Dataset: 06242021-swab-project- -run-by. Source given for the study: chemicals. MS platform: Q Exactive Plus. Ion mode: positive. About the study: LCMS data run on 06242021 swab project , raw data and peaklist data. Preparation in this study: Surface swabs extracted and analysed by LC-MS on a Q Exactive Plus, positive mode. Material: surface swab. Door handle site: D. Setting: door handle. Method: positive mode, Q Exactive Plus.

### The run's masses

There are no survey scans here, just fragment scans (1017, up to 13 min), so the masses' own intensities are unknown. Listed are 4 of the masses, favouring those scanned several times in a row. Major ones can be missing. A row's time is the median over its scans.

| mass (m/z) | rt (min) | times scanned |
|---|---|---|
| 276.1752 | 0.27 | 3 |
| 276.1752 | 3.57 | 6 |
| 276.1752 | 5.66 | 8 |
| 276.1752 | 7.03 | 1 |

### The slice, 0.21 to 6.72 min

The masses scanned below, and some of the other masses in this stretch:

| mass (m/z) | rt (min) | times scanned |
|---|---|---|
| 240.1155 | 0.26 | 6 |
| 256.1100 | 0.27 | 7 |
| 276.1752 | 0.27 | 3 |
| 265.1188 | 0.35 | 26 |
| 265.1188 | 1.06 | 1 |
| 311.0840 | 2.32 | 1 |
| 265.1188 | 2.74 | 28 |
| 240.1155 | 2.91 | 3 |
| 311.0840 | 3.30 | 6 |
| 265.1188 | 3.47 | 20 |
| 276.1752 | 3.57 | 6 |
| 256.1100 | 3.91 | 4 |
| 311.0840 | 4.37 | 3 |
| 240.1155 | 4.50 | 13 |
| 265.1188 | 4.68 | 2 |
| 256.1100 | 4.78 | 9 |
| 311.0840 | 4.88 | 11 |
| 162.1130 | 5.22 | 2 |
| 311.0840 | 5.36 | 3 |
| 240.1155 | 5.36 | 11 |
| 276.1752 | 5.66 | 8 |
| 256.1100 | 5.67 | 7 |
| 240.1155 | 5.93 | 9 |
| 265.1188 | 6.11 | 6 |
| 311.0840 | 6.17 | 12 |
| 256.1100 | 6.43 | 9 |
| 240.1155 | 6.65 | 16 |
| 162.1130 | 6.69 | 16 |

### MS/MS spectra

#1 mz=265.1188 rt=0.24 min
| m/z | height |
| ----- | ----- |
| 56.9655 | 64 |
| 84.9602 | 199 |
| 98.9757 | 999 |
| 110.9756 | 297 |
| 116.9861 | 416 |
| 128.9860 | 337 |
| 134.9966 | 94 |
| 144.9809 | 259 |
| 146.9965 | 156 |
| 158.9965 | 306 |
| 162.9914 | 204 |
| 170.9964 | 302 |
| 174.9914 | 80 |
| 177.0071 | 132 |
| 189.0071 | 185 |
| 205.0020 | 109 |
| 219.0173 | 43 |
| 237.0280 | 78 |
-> Likely calcium adduct ion: CaC7H21N4O4+.

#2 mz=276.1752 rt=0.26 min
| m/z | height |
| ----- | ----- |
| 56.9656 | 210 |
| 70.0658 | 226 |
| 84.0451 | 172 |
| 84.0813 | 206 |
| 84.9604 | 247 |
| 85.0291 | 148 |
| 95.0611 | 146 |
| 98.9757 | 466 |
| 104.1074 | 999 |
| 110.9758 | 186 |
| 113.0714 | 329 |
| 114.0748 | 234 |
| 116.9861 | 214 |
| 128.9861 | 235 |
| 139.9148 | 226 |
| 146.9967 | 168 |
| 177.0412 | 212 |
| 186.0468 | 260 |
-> Best ion formula, uncertain: C20H22N+. This spectrum alone may not be enough to confirm it. Some main peaks are unassigned, so the spectrum may be mixed.

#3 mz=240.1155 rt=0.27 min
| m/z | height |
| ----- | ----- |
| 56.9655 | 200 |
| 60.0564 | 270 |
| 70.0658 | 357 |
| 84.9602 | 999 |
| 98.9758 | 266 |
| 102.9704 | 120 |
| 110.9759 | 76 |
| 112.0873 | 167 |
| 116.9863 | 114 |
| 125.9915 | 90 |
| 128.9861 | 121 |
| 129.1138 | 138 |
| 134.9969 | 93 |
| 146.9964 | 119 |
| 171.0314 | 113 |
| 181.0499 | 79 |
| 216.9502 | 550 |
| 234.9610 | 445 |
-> Likely calcium adduct ion: CaC10H20N2O2+.

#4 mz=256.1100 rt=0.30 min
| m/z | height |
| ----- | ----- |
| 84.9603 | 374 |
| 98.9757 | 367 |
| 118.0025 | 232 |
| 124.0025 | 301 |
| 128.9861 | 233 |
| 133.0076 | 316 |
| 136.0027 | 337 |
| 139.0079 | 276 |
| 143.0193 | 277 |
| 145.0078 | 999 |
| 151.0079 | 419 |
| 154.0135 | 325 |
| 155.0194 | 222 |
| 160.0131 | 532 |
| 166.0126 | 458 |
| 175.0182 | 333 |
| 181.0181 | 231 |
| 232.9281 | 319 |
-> Reads as inorganic or metal-containing ion. This scan alone may not settle the call.

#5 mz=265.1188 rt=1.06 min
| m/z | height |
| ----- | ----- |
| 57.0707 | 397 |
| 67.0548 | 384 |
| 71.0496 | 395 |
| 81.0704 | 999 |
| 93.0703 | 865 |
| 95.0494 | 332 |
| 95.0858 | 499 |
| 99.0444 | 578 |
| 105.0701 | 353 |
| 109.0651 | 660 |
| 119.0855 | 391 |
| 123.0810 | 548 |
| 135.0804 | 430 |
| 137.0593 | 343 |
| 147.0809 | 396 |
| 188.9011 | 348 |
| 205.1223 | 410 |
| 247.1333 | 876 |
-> Best ion formula, uncertain: C13H17N2O4+.

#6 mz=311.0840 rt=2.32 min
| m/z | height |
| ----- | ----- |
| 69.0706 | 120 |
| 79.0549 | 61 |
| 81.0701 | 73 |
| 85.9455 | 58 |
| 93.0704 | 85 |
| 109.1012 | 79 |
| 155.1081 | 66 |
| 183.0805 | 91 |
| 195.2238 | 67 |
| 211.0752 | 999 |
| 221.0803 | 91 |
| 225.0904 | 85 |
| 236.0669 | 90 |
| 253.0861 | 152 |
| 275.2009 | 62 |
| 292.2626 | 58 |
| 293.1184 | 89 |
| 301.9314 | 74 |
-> Likely calcium adduct ion: CaC16H17NO3+. This scan alone may not settle the call.

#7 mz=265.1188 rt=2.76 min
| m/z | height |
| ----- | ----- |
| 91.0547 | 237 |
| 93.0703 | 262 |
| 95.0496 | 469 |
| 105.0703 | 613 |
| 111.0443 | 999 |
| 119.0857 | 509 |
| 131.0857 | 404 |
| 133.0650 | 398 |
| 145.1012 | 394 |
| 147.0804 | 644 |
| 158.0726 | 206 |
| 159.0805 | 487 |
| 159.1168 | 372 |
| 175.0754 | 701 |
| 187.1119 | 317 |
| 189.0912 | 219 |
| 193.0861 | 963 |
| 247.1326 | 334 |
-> Composition C13H17N2O4+; not identified further. This scan alone may not settle the call.

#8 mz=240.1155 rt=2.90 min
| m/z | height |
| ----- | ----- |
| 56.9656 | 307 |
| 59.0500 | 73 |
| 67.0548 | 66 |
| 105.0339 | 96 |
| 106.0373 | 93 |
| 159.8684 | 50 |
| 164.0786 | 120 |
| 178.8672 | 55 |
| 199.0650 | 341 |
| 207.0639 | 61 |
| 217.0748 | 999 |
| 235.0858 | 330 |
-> Reads as metal adduct ion.

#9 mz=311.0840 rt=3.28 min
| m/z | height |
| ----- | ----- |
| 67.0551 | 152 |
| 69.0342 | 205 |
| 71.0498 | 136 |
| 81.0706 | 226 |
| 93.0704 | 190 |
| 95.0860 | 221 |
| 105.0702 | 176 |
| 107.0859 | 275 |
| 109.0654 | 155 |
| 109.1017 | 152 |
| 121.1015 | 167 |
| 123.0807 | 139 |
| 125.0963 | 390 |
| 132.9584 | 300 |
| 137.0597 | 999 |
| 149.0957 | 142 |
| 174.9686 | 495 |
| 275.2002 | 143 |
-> Small ions: 109.1017 C8H13+, 107.0859 C8H11+, 105.0702 C8H9+, 95.0860 C7H11+, 93.0704 C7H9+. Formula: undetermined. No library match.

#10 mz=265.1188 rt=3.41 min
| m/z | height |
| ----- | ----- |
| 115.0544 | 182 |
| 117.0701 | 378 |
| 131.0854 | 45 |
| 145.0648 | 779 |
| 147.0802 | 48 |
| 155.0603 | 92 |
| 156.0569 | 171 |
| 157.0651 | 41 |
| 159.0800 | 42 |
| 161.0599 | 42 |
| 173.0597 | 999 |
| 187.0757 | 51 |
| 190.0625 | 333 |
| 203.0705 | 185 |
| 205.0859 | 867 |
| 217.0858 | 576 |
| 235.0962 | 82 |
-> C13H17N2O4+; most likely C13H16N2O4 as [M+H]+. No structure assigned.

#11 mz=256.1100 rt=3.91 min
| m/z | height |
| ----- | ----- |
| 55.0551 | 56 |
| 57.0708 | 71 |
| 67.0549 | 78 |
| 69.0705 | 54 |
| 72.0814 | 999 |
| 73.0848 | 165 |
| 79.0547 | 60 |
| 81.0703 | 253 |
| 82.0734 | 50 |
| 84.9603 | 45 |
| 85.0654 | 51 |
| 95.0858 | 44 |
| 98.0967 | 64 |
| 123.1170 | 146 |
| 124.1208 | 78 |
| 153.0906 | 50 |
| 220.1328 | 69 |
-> Best ion formula, uncertain: C13H19ClNO2+. This spectrum alone may not be enough to confirm it.
Ranked candidates for C13H18ClNO2 [M+H]+: Radafaxine, CC1NC(C)(C)COC1(O)c1cccc(Cl)c1 0.12; hydroxybupropion, CC(NC(C)(C)CO)C(=O)c1cccc(Cl)c1 0.03; not listed 0.85

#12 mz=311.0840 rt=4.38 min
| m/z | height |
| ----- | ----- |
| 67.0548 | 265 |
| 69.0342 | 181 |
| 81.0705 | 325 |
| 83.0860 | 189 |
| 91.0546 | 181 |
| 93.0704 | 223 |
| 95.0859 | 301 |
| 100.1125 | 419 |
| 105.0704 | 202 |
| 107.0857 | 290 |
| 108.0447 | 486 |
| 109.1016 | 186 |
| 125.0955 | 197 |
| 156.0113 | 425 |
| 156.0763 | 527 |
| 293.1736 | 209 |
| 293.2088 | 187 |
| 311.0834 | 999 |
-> Small ions: 108.0447 C6H6NO+, 107.0857 C8H11+, 100.1125 C6H14N+, 95.0859 C7H11+, 93.0704 C7H9+. Formula: undetermined. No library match.

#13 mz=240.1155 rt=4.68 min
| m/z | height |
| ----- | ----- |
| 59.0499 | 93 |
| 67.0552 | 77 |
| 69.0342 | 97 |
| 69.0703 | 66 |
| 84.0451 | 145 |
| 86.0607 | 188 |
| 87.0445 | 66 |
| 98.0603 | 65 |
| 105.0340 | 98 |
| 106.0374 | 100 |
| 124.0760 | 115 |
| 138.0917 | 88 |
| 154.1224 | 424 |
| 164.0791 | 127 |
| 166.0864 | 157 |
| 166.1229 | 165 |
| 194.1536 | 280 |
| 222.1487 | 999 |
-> Small ions: 166.1229 C10H16NO+, 154.1224 C9H16NO+, 138.0917 C8H12NO+, 124.0760 C7H10NO+, 69.0703 C5H9+. Formula: undetermined. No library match.

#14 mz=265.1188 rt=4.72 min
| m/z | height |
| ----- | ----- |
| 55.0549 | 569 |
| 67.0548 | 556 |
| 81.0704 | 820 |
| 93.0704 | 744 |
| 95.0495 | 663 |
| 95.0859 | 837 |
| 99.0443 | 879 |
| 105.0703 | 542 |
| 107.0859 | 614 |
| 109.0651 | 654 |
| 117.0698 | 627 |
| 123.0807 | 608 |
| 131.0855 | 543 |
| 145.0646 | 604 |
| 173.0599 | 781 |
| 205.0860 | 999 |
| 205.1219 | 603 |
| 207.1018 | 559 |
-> Best ion formula, uncertain: C13H17N2O4+. This scan alone may not settle the call.

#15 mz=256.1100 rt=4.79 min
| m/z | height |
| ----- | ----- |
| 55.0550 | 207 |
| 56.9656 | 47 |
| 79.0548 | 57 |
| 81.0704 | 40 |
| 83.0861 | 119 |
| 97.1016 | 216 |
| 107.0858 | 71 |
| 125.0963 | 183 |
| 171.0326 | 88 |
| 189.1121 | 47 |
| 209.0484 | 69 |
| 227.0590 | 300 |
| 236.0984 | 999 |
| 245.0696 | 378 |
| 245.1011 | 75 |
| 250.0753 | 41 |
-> Small ions: 125.0963 C8H13O+, 107.0858 C8H11+, 97.1016 C7H13+. Formula: undetermined. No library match.

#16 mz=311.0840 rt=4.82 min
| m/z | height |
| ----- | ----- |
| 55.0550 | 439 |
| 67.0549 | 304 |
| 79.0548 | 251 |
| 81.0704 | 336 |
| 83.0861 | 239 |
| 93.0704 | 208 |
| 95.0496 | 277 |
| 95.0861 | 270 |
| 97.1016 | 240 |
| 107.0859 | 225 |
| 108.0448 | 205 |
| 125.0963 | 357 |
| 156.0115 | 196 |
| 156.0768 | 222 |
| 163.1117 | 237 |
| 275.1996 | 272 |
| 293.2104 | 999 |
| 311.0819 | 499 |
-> Small ions: 107.0859 C8H11+, 97.1016 C7H13+, 95.0861 C7H11+, 95.0496 C6H7O+, 93.0704 C7H9+. Formula: undetermined. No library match.

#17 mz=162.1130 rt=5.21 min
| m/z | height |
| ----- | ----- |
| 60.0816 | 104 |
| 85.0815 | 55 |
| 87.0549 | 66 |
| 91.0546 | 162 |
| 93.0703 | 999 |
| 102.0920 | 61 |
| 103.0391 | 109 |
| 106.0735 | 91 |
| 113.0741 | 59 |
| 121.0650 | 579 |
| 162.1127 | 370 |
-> Losses from the precursor: C3H9N to 103.0391. Composition C7H16NO3+; not identified further.

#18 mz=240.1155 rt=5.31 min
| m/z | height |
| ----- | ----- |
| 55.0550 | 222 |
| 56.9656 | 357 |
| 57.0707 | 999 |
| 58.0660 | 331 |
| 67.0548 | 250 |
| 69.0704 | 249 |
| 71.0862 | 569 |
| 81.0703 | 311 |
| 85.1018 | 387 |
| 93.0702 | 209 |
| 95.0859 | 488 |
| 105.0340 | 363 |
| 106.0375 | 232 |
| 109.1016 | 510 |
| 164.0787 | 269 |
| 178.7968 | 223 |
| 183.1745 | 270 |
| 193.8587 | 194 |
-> Best ion formula, uncertain: C13H19ClNO+.

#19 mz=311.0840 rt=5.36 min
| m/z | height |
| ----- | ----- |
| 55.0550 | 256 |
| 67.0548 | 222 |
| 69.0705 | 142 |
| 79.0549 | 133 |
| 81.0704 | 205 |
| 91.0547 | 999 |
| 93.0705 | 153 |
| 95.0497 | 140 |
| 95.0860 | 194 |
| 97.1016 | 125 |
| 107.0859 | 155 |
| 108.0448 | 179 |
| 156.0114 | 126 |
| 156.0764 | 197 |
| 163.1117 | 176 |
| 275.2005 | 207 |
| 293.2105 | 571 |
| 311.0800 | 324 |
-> Small ions: 156.0764 C6H10N3O2+, 108.0448 C6H6NO+, 95.0860 C7H11+, 91.0547 C7H7+, 81.0704 C6H9+. Possible markers: 91.0547 (benzyl or tropylium). Formula: undetermined. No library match.

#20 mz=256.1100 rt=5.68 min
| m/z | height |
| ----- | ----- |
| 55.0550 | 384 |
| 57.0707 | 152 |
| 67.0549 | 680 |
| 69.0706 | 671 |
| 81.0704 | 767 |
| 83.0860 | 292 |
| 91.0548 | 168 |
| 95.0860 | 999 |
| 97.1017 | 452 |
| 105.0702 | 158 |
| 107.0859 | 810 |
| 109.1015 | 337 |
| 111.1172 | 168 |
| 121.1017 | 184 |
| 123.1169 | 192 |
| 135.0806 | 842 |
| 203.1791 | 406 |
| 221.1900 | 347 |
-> Small ions: 135.0806 C9H11O+, 107.0859 C8H11+, 97.1017 C7H13+, 95.0860 C7H11+, 81.0704 C6H9+. Tentative formulas, best first: C13H19ClNO2+, score 0.13. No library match.

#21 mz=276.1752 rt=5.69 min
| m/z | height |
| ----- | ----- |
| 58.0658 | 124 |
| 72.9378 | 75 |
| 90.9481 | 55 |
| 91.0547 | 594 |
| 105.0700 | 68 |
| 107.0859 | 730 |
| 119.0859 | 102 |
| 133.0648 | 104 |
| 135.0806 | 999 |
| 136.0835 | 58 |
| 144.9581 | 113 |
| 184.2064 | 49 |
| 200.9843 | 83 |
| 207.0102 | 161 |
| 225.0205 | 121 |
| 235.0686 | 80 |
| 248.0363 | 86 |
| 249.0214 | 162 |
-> Composition C20H22N+; not identified further. This scan alone may not settle the call.

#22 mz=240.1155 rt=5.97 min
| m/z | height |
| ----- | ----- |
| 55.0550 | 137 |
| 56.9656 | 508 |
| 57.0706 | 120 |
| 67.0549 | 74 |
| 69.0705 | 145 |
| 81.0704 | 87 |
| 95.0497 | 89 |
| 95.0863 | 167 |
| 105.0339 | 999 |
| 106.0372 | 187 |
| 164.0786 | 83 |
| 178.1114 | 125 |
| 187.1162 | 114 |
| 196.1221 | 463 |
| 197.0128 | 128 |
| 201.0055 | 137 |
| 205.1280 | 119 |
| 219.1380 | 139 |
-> Best ion formula, uncertain: C13H19ClNO+. This spectrum alone may not be enough to confirm it.

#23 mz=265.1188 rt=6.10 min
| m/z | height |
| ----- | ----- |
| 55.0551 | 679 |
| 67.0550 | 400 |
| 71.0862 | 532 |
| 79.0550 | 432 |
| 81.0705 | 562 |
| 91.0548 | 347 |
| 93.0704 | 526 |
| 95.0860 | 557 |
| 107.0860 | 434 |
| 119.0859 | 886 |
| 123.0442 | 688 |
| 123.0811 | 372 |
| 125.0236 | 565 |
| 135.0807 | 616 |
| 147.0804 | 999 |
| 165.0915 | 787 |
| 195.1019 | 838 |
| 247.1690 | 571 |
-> Best ion formula, uncertain: C13H17N2O4+.

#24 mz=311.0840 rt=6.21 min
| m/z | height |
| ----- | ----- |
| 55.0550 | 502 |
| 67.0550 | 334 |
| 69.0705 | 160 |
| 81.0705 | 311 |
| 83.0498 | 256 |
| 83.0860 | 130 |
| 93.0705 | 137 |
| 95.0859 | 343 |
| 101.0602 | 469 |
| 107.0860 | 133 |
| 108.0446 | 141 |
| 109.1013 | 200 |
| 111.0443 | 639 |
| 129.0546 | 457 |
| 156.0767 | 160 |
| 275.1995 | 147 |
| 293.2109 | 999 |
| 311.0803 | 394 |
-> Small ions: 129.0546 C6H9O3+, 111.0443 C6H7O2+, 109.1013 C8H13+, 101.0602 C5H9O2+, 95.0859 C7H11+. Formula: undetermined. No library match.

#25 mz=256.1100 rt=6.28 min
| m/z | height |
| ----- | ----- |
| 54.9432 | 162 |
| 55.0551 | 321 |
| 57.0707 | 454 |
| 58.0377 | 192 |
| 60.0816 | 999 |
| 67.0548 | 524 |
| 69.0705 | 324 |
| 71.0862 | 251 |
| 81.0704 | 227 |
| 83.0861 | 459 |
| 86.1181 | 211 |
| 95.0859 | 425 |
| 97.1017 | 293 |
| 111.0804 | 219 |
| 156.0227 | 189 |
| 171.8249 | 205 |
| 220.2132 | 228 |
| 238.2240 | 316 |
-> Small ions: 111.0804 C7H11O+, 97.1017 C7H13+, 95.0859 C7H11+, 81.0704 C6H9+. Formula: undetermined. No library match.

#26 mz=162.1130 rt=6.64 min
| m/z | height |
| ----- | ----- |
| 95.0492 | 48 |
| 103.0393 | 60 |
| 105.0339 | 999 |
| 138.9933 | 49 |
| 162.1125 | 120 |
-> Best ion formula, uncertain: C7H16NO3+. Some main peaks are unassigned, so the spectrum may be mixed.

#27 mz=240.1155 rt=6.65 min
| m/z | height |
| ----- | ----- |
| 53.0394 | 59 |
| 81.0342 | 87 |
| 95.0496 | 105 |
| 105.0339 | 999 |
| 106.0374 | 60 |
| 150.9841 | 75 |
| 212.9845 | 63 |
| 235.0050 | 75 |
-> Best ion formula, uncertain: C13H19ClNO+.

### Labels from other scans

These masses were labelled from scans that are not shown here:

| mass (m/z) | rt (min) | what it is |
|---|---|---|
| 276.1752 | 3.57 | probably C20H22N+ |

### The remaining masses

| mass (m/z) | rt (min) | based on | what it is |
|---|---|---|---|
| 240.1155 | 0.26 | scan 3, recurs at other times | probably a calcium adduct ion (perhaps background, or a peak's tail) |
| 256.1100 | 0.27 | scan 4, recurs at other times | probably an inorganic or metal-containing ion (perhaps background, or a peak's tail) |
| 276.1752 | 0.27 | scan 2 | tentatively C20H22N+ (the spectrum may be mixed) |
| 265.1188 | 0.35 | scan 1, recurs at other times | probably a calcium adduct ion (perhaps background, or a peak's tail) |
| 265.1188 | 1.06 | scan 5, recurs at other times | tentatively C13H17N2O4+ (perhaps background, or a peak's tail) |
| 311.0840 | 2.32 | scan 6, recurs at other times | probably a calcium adduct ion (perhaps background, or a peak's tail) |
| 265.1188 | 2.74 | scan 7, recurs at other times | probably C13H17N2O4+ (perhaps background, or a peak's tail) |
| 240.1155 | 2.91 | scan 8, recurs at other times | probably a metal adduct ion (perhaps background, or a peak's tail) |
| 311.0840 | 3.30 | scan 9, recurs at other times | not assigned (perhaps background, or a peak's tail) |
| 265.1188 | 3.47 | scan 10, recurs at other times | probably C13H16N2O4 [M+H]+ (perhaps background, or a peak's tail) |
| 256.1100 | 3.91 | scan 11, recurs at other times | tentatively C13H19ClNO2+ (perhaps background, or a peak's tail) |
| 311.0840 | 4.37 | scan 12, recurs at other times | not assigned (perhaps background, or a peak's tail) |
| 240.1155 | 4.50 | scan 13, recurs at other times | not assigned (perhaps background, or a peak's tail) |
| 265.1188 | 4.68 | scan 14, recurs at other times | tentatively C13H17N2O4+ (perhaps background, or a peak's tail) |
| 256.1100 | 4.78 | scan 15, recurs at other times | not assigned (perhaps background, or a peak's tail) |
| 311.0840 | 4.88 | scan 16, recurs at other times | not assigned (perhaps background, or a peak's tail) |
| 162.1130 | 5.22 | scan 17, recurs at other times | probably C7H16NO3+ (perhaps background, or a peak's tail) |
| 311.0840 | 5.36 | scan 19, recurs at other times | not assigned (perhaps background, or a peak's tail) |
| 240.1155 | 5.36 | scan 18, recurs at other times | tentatively C13H19ClNO+ (perhaps background, or a peak's tail) |
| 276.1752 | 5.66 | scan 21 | probably C20H22N+ |
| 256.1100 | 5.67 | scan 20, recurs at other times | not assigned (perhaps background, or a peak's tail) |
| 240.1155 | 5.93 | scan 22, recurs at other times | tentatively C13H19ClNO+ (perhaps background, or a peak's tail) |
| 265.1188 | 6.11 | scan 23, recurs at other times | tentatively C13H17N2O4+ (perhaps background, or a peak's tail) |
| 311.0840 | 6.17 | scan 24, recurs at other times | not assigned (perhaps background, or a peak's tail) |
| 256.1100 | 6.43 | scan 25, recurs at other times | not assigned (perhaps background, or a peak's tail) |
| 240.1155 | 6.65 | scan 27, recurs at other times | tentatively C13H19ClNO+ (perhaps background, or a peak's tail) |
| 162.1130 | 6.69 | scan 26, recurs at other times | tentatively C7H16NO3+ (the spectrum may be mixed) (perhaps background, or a peak's tail) |